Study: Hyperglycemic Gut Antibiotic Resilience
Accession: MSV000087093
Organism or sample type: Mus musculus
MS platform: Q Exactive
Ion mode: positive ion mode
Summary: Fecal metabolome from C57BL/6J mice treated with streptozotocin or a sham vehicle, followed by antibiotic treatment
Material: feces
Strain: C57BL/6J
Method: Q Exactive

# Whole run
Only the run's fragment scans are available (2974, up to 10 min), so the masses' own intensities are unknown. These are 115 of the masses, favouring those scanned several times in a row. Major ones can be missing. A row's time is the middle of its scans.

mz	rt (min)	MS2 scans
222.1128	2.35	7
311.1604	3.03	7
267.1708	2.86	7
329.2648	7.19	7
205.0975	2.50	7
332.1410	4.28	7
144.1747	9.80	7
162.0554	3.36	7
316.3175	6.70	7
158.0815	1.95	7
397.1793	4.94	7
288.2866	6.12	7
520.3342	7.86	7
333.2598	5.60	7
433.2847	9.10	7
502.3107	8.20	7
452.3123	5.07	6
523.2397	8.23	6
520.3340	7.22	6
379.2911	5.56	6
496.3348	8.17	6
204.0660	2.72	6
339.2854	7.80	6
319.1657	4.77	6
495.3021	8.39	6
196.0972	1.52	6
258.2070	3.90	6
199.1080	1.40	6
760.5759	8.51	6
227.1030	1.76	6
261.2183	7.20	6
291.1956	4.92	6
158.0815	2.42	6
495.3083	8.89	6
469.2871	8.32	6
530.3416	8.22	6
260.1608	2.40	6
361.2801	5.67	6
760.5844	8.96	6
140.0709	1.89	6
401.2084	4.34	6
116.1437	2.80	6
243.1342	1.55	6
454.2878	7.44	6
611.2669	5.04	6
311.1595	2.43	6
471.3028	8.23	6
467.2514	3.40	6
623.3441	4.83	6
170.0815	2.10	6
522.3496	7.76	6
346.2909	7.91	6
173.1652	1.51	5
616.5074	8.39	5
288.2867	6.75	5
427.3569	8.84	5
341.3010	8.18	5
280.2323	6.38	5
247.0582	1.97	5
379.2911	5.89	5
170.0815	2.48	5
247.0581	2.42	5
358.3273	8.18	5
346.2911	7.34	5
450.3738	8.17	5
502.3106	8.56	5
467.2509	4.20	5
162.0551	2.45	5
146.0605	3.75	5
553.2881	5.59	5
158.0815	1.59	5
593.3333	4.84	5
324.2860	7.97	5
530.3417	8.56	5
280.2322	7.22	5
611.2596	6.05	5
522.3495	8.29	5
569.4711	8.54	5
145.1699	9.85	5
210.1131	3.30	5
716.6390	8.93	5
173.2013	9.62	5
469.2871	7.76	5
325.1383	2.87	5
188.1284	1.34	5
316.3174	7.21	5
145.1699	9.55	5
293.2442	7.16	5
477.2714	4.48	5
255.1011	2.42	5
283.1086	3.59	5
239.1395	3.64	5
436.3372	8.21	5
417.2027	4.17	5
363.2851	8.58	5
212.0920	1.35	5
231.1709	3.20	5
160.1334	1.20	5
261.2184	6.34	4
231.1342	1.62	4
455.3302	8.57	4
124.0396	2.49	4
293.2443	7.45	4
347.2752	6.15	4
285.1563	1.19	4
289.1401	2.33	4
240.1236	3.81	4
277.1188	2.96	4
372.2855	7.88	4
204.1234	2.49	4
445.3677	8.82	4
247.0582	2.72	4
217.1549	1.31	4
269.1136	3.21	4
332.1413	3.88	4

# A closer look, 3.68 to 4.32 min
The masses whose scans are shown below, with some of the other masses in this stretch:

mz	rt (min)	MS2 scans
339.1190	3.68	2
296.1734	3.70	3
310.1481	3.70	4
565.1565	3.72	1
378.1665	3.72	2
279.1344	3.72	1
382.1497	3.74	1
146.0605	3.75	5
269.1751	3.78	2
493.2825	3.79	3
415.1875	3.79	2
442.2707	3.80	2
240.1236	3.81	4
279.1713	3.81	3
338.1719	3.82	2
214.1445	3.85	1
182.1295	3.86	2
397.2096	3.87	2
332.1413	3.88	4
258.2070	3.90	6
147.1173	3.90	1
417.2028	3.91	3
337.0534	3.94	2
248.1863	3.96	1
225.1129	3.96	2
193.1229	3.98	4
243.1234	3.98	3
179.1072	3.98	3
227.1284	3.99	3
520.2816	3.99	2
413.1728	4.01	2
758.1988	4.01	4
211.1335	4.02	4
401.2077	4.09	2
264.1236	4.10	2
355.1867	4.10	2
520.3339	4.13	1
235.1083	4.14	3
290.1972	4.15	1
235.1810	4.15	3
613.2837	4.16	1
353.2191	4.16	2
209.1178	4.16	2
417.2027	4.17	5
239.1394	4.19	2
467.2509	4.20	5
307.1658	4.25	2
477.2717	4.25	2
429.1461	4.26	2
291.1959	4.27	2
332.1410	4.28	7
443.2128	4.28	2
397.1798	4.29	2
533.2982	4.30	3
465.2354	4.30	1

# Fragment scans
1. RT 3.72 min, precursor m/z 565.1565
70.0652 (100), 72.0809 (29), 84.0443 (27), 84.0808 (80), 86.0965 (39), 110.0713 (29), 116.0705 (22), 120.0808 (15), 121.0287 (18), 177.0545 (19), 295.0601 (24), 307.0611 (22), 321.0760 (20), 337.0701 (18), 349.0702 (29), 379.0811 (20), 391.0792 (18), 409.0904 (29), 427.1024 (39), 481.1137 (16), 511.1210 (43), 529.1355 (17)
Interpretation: Precursor loses 2 H2O to 529.1355. By mass alone: 120.0808 C8H10N+, 116.0705 C5H10NO2+, 86.0965 C5H12N+, 84.0808 C5H10N+, 84.0443 C4H6NO+, 72.0809 C4H10N+, 70.0652 C4H8N+. Commonly read as 86.0965 (leucine or isoleucine immonium), 84.0808 (lysine or pipecolate immonium), 84.0443 (glutamate or glutamine fragment), though other structures fit.

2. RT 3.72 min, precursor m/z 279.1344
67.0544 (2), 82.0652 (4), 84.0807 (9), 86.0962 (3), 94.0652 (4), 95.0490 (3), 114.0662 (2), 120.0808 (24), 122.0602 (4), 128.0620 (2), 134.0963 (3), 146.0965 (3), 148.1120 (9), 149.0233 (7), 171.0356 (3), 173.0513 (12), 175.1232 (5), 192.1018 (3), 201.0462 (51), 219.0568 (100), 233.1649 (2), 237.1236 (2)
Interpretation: Tentative composition C14H19N2O4+. This scan alone may not settle the call.

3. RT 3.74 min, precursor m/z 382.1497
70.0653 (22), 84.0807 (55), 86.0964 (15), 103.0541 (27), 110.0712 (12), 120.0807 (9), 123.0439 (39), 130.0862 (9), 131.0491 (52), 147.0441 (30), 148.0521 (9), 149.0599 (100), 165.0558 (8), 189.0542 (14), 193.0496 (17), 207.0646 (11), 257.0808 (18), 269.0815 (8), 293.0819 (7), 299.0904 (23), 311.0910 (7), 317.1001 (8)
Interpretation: The ion is C18H24NO8+. Estimated probability 1.00.
Peaks:
  m/z 103.0541 C8H7+
  m/z 123.0439 C7H7O2+
  m/z 131.0491 C9H7O+
  m/z 147.0441 C9H7O2+
  m/z 149.0599 C9H9O2+
  m/z 189.0542 C11H9O3+ (loss of C7H15NO5)
  m/z 193.0496 C10H9O4+ (loss of C8H15NO4)
  m/z 207.0646 C11H11O4+ (loss of C7H13NO4)
  m/z 257.0808 C15H13O4+
  m/z 269.0815 C16H13O4+
  m/z 293.0819 C18H13O4+
  m/z 299.0904 C17H15O5+
  m/z 311.0910 C18H15O5+
  m/z 317.1001 C17H17O6+

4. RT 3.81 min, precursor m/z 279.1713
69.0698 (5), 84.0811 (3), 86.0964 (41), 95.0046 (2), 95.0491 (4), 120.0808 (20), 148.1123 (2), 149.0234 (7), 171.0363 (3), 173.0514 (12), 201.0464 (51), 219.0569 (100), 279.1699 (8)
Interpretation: Tentative composition C15H23N2O3+.

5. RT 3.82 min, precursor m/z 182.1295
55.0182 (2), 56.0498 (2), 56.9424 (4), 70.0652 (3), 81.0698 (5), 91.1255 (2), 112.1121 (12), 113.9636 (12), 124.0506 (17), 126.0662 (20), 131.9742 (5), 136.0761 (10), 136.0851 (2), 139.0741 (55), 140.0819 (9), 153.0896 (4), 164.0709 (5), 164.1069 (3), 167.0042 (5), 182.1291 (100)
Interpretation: C9H16N3O+; most likely C9H15N3O as [M+H]+. No structure assigned. Estimated probability 0.89.
Peaks:
  m/z 55.0182 C3H3O+ (loss of C6H13N3)
  m/z 70.0652 C4H8N+ (loss of C5H8N2O)
  m/z 81.0698 C6H9+ (loss of C3H7N3O)
  m/z 112.1121 C7H14N+ (loss of C2H2N2O)
  m/z 124.0506 C5H6N3O+ (loss of C4H10)
  m/z 126.0662 C5H8N3O+ (loss of C4H8)
  m/z 136.0761 C8H10NO+ (loss of CH6N2)
  m/z 139.0741 C6H9N3O+•
  m/z 140.0819 C6H10N3O+ (loss of C3H6)
  m/z 182.1291 precursor

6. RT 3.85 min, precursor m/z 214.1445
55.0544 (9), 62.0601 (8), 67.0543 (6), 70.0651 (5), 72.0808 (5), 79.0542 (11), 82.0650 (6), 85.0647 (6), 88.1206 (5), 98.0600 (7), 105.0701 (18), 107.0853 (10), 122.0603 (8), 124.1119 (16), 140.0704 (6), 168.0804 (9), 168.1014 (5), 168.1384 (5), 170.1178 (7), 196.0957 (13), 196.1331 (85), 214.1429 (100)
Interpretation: The ion is C11H20NO3+. Estimated probability 0.99.
Peaks:
  m/z 55.0544 C4H7+ (loss of C7H13NO3)
  m/z 62.0601 C2H8NO+ (loss of C9H12O2)
  m/z 67.0543 C5H7+ (loss of C6H13NO3)
  m/z 70.0651 C4H8N+ (loss of C7H12O3)
  m/z 72.0808 C4H10N+ (loss of C7H10O3)
  m/z 79.0542 C6H7+ (loss of C5H13NO3)
  m/z 82.0650 C5H8N+ (loss of C6H12O3)
  m/z 85.0647 C5H9O+ (loss of C6H11NO2)
  m/z 98.0600 C5H8NO+ (loss of C6H12O2)
  m/z 105.0701 C8H9+
  m/z 107.0853 C8H11+ (loss of C3H9NO3)
  m/z 124.1119 C8H14N+ (loss of C3H6O3)
  m/z 140.0704 C7H10NO2+ (loss of C4H10O)
  m/z 168.1014 C9H14NO2+ (loss of C2H6O)
  m/z 168.1384 C10H18NO+ (loss of CH2O2)
  m/z 170.1178 C9H16NO2+ (loss of C2H4O)
  m/z 196.1331 C11H18NO2+ (loss of H2O)
  m/z 214.1429 precursor

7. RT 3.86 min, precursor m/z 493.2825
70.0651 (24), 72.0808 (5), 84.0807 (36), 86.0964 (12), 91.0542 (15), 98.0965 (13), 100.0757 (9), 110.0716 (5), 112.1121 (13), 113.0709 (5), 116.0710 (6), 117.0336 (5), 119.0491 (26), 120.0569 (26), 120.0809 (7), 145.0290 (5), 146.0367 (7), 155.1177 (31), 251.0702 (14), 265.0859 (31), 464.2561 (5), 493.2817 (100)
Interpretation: C28H37N4O4+; most likely C28H36N4O4 as [M+H]+. No structure assigned. Estimated probability 0.74.
Peaks:
  m/z 70.0651 C4H8N+
  m/z 72.0808 C4H10N+
  m/z 84.0807 C5H10N+
  m/z 86.0964 C5H12N+
  m/z 91.0542 C7H7+
  m/z 98.0965 C6H12N+
  m/z 100.0757 C5H10NO+
  m/z 110.0716 C5H8N3+
  m/z 112.1121 C7H14N+
  m/z 113.0709 C5H9N2O+
  m/z 116.0710 C5H10NO2+
  m/z 117.0336 C8H5O+
  m/z 119.0491 C8H7O+
  m/z 120.0569 C8H8O+•
  m/z 120.0809 C8H10N+
  m/z 145.0290 C9H5O2+
  m/z 146.0367 C9H6O2+•
  m/z 155.1177 C8H15N2O+
  m/z 251.0702 C16H11O3+
  m/z 265.0859 C17H13O3+
  m/z 464.2561 C27H34N3O4+ (loss of CH3N)
  m/z 493.2817 precursor
Possible structures for C28H36N4O4 [M+H]+ (probability):
  O=C1C2c3cc(ccc3OC2c2ccc(O)cc2)C2CC(O)=NCCCN1CCCCNCCCN2: 0.24
  O=C1CC2NCCCNCCCCN(CCCN1)C(=O)C=Cc1ccc(O)c(c1)Oc1ccc2cc1: 0.20
  O=C1CC2NCCCNCCCCN(CCCN1)C(=O)C1c3c(cccc32)OC1c1ccc(O)cc1: 0.06
  O=C1CC2NCCCCNCCCN(CCCN1)C(=O)C1c3cc2ccc3OC1c1ccc(O)cc1: 0.03
  not listed: 0.47

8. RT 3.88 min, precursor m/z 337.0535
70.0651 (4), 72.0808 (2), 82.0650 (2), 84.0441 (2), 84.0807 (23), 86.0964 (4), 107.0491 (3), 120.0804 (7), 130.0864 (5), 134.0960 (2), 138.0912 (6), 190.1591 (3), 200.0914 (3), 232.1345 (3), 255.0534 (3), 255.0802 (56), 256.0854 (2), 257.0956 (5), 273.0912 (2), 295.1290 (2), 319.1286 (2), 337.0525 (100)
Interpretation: By mass alone: 130.0864 C6H12NO2+, 120.0804 C8H10N+, 86.0964 C5H12N+, 84.0807 C5H10N+, 70.0651 C4H8N+. Commonly read as 84.0807 (lysine or pipecolate immonium), though other structures fit.

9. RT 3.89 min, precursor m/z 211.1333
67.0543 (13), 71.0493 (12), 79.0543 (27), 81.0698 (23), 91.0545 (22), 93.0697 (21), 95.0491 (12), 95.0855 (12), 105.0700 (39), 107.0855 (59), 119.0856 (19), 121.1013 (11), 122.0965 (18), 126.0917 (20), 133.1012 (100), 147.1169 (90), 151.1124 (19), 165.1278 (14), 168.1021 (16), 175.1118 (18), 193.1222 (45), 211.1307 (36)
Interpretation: Precursor loses H2O to 193.1222, 2 H2O to 175.1118, C2H4O2 to 151.1124, CH2O2 + H2O to 147.1169. By mass alone: 165.1278 C11H17O+, 151.1124 C10H15O+, 147.1169 C11H15+, 133.1012 C10H13+, 121.1013 C9H13+, 119.0856 C9H11+, 107.0855 C8H11+, 105.0700 C8H9+, 95.0855 C7H11+, 93.0697 C7H9+, 91.0545 C7H7+, 81.0698 C6H9+, 79.0543 C6H7+, 71.0493 C4H7O+, 67.0543 C5H7+. Commonly read as 91.0545 (benzyl or tropylium), though other structures fit.

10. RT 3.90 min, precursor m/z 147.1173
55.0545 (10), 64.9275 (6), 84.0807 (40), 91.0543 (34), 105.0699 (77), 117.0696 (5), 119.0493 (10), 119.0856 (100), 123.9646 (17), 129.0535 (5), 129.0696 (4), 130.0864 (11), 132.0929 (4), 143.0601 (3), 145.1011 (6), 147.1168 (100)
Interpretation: Precursor loses C2H4 to 119.0856, C3H6 to 105.0699, C4H8 to 91.0543. By mass alone: 145.1011 C11H13+, 119.0856 C9H11+, 117.0696 C9H9+, 105.0699 C8H9+, 91.0543 C7H7+, 55.0545 C4H7+. Commonly read as 91.0543 (benzyl or tropylium), though other structures fit.

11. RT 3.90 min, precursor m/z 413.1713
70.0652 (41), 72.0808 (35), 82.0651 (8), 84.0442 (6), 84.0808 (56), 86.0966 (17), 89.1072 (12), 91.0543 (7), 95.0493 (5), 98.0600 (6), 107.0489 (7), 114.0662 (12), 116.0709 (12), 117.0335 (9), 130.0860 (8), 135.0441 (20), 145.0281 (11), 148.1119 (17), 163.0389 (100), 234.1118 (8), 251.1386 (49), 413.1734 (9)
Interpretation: [M+H]+ of C22H24N2O6; best candidate, uncertain: Dicaffeoylputrescine, O=C(C=Cc1ccc(O)c(O)c1)NCCCCNC(=O)C=Cc1ccc(O)c(O)c1. Estimated probability 0.58. Likely class: Cinnamic acids and derivatives.
Peaks:
  m/z 70.0652 C4H8N+
  m/z 72.0808 C4H10N+
  m/z 82.0651 C5H8N+
  m/z 84.0442 C4H6NO+
  m/z 84.0808 C5H10N+
  m/z 86.0966 C5H12N+
  m/z 89.1072 C4H13N2+
  m/z 91.0543 C7H7+
  m/z 95.0493 C6H7O+
  m/z 98.0600 C5H8NO+
  m/z 107.0489 C7H7O+
  m/z 116.0709 C5H10NO2+
  m/z 117.0335 C8H5O+
  m/z 130.0860 C6H12NO2+
  m/z 135.0441 C8H7O2+
  m/z 145.0281 C9H5O2+
  m/z 148.1119 C10H14N+
  m/z 163.0389 C9H7O3+
  m/z 234.1118 C13H16NO3+ (loss of C9H9NO3)
  m/z 251.1386 C13H19N2O3+ (loss of C9H6O3)
  m/z 413.1734 precursor
Possible structures for C22H24N2O6 [M+H]+ (probability):
  Dicaffeoylputrescine, O=C(C=Cc1ccc(O)c(O)c1)NCCCCNC(=O)C=Cc1ccc(O)c(O)c1: 0.58
  NCCCCN(C(=O)C=Cc1ccc(O)c(O)c1)C(=O)C=Cc1ccc(O)c(O)c1: 0.05
  not listed: 0.37

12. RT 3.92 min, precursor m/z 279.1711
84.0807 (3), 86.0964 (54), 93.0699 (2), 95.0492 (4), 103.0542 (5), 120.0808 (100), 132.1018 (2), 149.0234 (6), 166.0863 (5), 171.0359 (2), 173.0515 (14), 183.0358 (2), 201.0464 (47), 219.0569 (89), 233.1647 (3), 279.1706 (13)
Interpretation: Tentative composition C15H23N2O3+. Estimated probability 0.66.
Peaks:
  m/z 86.0964 C5H12N+ (loss of C10H11NO3)
  m/z 95.0492 C6H7O+ (loss of C9H16N2O2)
  m/z 103.0542 C8H7+ (loss of C7H16N2O3)
  m/z 120.0808 C8H10N+ (loss of C7H13NO3)
  m/z 149.0234 C8H5O3+ (loss of C7H18N2)
  m/z 166.0863 C9H12NO2+ (loss of C6H11NO)
  m/z 279.1706 precursor

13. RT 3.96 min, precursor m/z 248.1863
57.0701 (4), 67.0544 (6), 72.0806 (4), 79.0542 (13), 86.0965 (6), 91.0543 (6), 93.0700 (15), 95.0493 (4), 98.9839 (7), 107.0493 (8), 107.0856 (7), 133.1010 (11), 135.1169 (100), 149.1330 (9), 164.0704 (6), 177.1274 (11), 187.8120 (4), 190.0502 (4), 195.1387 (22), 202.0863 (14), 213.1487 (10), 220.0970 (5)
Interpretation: C12H26NO4+; most likely C12H22O4 as [M+NH4]+. No structure assigned. Estimated probability 0.96.
Peaks:
  m/z 57.0701 C4H9+ (loss of C8H17NO4)
  m/z 67.0544 C5H7+
  m/z 79.0542 C6H7+
  m/z 91.0543 C7H7+
  m/z 93.0700 C7H9+
  m/z 95.0493 C6H7O+
  m/z 107.0493 C7H7O+
  m/z 107.0856 C8H11+
  m/z 133.1010 C10H13+
  m/z 135.1169 C10H15+
  m/z 149.1330 C11H17+
  m/z 177.1274 C12H17O+
  m/z 195.1387 C12H19O2+ (loss of 2 H2O + NH3)
  m/z 213.1487 C12H21O3+ (loss of H2O + NH3)
Possible structures for C12H22O4 [M+NH4]+ (probability):
  Dodecanedioic acid, O=C(O)CCCCCCCCCCC(=O)O: 0.13
  not listed: 0.87

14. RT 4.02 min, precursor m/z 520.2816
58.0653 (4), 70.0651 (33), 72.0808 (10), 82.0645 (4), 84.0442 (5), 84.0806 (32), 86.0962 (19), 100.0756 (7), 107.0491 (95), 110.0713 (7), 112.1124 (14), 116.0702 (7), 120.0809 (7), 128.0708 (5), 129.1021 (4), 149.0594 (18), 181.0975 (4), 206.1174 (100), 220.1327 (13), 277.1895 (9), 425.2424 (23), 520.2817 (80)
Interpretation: Ranked ion formulas (unconfirmed): C30H38N3O5+, score 0.15. By mass alone: 120.0809 C8H10N+, 116.0702 C5H10NO2+, 112.1124 C7H14N+, 86.0962 C5H12N+, 84.0806 C5H10N+, 72.0808 C4H10N+, 70.0651 C4H8N+. Commonly read as 86.0962 (leucine or isoleucine immonium), 84.0806 (lysine or pipecolate immonium), 70.0651 (proline immonium), though other structures fit.

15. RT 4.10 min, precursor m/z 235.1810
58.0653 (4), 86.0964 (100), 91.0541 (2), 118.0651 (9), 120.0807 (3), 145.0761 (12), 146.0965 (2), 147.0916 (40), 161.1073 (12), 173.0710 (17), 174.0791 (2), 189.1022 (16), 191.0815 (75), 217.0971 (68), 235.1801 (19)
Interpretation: C14H23N2O+; most likely C14H22N2O as [M+H]+. No structure assigned.

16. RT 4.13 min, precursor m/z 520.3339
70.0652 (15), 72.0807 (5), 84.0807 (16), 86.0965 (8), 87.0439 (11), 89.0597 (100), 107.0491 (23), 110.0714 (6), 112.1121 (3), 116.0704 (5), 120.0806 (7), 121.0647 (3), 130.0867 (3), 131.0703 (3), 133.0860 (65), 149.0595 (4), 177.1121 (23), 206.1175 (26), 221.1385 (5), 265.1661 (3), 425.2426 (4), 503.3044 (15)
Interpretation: The ion is C22H50NO12+. Estimated probability 0.98.
Peaks:
  m/z 87.0439 C4H7O2+
  m/z 89.0597 C4H9O2+
  m/z 107.0491 C7H7O+
  m/z 133.0860 C6H13O3+
  m/z 177.1121 C8H17O4+
  m/z 206.1175 C12H16NO2+
  m/z 221.1385 C10H21O5+
  m/z 503.3044 C22H47O12+ (loss of NH3)

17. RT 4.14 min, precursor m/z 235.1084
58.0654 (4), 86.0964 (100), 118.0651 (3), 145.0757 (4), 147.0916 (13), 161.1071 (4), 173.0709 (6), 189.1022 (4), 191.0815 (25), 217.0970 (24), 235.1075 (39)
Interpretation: Tentative composition C12H15N2O3+. This spectrum alone may not be enough to confirm it.

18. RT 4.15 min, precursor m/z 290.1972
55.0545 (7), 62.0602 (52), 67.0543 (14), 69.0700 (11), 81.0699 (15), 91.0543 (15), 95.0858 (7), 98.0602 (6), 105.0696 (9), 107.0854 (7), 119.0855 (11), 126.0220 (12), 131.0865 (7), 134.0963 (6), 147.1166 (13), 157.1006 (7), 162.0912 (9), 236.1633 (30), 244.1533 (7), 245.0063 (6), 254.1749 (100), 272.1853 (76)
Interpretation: C14H28NO5+; most likely C14H27NO5 as [M+H]+. No structure assigned. Estimated probability 0.96.
Peaks:
  m/z 55.0545 C4H7+
  m/z 62.0602 C2H8NO+
  m/z 67.0543 C5H7+
  m/z 69.0700 C5H9+
  m/z 81.0699 C6H9+
  m/z 91.0543 C7H7+
  m/z 95.0858 C7H11+ (loss of C7H17NO5)
  m/z 98.0602 C5H8NO+ (loss of C9H20O4)
  m/z 105.0696 C8H9+
  m/z 107.0854 C8H11+
  m/z 119.0855 C9H11+
  m/z 131.0865 C10H11+
  m/z 134.0963 C9H12N+
  m/z 147.1166 C11H15+
  m/z 157.1006 C12H13+
  m/z 236.1633 C14H22NO2+ (loss of 3 H2O)
  m/z 244.1533 C12H22NO4+ (loss of C2H6O)
  m/z 254.1749 C14H24NO3+ (loss of 2 H2O)
  m/z 272.1853 C14H26NO4+ (loss of H2O)

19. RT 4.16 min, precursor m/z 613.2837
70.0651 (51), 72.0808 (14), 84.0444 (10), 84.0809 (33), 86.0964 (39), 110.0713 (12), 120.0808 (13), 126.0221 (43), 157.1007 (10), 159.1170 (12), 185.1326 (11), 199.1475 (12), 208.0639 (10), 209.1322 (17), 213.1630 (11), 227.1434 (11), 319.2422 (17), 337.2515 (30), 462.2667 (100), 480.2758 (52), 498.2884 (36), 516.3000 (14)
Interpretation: Tentatively 3-Sulfocholyltaurine, CC(CCC(=O)NCCS(=O)(=O)O)C1CCC2C3C(O)CC4CC(OS(=O)(=O)O)CCC4(C)C3CC(O)C12C or a related isomer (C26H45NO10S2, [M+NH4]+). Estimated probability 0.52.
Peaks:
  m/z 70.0651 C4H8N+
  m/z 72.0808 C4H10N+
  m/z 84.0444 C4H6NO+
  m/z 84.0809 C5H10N+
  m/z 86.0964 C5H12N+
  m/z 120.0808 C8H10N+
  m/z 126.0221 C2H8NO3S+
  m/z 157.1007 C12H13+
  m/z 159.1170 C12H15+
  m/z 185.1326 C14H17+
  m/z 199.1475 C15H19+
  m/z 208.0639 C7H14NO4S+
  m/z 213.1630 C16H21+
  m/z 227.1434 C16H19O+
  m/z 516.3000 C26H46NO7S+ (loss of H3NO3S)
Possible structures for C26H45NO10S2 [M+NH4]+ (probability):
  3-Sulfocholyltaurine, CC(CCC(=O)NCCS(=O)(=O)O)C1CCC2C3C(O)CC4CC(OS(=O)(=O)O)CCC4(C)C3CC(O)C12C: 0.16
  CC(CCC(=O)NCCS(=O)(=O)O)C1CCC2C3C(OS(=O)(=O)O)CC4CC(O)CCC4(C)C3CC(O)C12C: 0.08
  CC(CCC(=O)NCCS(=O)(=O)O)C1CCC2C3C(OS(=O)(=O)O)C(O)C4CC(O)CCC4(C)C3CCC12C: 0.05
  not listed: 0.71

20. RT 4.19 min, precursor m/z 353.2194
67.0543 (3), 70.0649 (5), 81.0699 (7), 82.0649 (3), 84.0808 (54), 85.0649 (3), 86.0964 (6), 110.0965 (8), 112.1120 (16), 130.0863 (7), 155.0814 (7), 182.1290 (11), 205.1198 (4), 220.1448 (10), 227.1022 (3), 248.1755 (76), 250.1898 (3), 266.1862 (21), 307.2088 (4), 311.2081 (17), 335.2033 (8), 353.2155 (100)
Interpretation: Ranked ion formulas (unconfirmed): C17H29N4O4+, score 0.13. Precursor loses C2H2O to 311.2081. By mass alone: 130.0863 C6H12NO2+, 112.1120 C7H14N+, 110.0965 C7H12N+, 86.0964 C5H12N+, 84.0808 C5H10N+, 81.0699 C6H9+, 70.0649 C4H8N+. Commonly read as 84.0808 (lysine or pipecolate immonium), though other structures fit.

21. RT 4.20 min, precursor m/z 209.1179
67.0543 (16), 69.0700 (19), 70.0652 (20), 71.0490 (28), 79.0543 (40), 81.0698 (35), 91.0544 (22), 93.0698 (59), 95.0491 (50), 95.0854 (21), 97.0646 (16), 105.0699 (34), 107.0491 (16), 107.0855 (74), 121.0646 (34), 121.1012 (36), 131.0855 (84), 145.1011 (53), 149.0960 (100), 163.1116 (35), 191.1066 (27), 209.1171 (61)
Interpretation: Precursor loses H2O to 191.1066, CH2O2 to 163.1116, C2H4O2 to 149.0960, CH2O2 + H2O to 145.1011. By mass alone: 145.1011 C11H13+, 131.0855 C10H11+, 121.1012 C9H13+, 107.0855 C8H11+, 105.0699 C8H9+, 95.0854 C7H11+, 95.0491 C6H7O+, 93.0698 C7H9+, 91.0544 C7H7+, 81.0698 C6H9+, 79.0543 C6H7+, 70.0652 C4H8N+, 69.0700 C5H9+, 67.0543 C5H7+. Commonly read as 91.0544 (benzyl or tropylium), 70.0652 (proline immonium), though other structures fit.

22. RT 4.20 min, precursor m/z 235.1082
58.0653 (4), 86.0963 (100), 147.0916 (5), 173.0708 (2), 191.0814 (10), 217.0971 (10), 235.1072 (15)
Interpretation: Tentative composition C12H15N2O3+. This spectrum alone may not be enough to confirm it.

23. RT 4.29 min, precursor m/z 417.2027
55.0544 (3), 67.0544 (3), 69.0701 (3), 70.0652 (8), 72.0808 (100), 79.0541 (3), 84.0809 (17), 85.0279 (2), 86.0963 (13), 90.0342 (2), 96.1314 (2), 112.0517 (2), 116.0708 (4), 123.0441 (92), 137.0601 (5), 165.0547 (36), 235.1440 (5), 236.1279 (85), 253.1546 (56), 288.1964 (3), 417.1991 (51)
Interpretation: Ranked ion formulas (unconfirmed): C22H29N2O6+, score 0.54. Top candidate: [M+H]+ of C22H28N2O6. Under C22H29N2O6+: fragments: 253.1546 C13H21N2O3+, 236.1279 C13H18NO3+, 235.1440 C13H19N2O2+, 165.0547 C9H9O3+, 137.0601 C8H9O2+, 123.0441 C7H7O2+, 86.0963 C5H12N+, 84.0809 C5H10N+, 72.0808 C4H10N+, 70.0652 C4H8N+.

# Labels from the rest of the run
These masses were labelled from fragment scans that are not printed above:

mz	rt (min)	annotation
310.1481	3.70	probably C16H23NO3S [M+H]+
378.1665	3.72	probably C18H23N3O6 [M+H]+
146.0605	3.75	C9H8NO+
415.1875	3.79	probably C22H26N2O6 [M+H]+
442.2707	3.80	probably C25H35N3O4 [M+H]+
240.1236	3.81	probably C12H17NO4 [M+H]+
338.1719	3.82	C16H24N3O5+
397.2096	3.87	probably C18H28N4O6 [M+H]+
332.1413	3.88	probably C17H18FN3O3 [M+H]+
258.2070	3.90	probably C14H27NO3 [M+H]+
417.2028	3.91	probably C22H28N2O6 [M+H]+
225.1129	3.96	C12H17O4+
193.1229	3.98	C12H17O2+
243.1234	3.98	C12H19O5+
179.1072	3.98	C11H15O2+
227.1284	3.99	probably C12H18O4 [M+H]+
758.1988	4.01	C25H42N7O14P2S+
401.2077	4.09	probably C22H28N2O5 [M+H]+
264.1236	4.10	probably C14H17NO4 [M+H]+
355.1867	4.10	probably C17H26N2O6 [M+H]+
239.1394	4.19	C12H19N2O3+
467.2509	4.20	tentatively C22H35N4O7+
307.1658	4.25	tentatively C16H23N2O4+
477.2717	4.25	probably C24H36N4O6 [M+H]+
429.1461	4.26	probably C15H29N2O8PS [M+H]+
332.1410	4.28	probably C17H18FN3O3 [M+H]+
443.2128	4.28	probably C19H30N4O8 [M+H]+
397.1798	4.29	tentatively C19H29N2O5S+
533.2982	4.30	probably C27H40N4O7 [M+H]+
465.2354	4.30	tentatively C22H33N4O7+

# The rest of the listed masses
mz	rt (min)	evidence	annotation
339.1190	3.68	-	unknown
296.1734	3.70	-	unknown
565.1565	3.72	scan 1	unknown
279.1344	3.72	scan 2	tentatively C14H19N2O4+
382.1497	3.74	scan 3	C18H24NO8+
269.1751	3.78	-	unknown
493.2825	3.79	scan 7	probably C28H36N4O4 [M+H]+
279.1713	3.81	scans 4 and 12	tentatively C15H23N2O3+
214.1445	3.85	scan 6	C11H20NO3+
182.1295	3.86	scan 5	probably C9H15N3O [M+H]+
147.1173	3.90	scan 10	unknown
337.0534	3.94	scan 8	unknown
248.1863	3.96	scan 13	probably C12H22O4 [M+NH4]+
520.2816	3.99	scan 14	unknown
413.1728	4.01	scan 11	tentatively Dicaffeoylputrescine, C22H24N2O6 [M+H]+
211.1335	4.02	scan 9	unknown
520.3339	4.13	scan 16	C22H50NO12+
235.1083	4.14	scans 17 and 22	tentatively C12H15N2O3+
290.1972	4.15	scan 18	probably C14H27NO5 [M+H]+
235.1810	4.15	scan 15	probably C14H22N2O [M+H]+
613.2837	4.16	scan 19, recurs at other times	tentatively 3-Sulfocholyltaurine or an isomer, C26H45NO10S2 [M+NH4]+ (perhaps background, or a peak's tail)
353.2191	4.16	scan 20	unknown
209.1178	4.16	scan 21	unknown
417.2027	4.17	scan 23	unknown
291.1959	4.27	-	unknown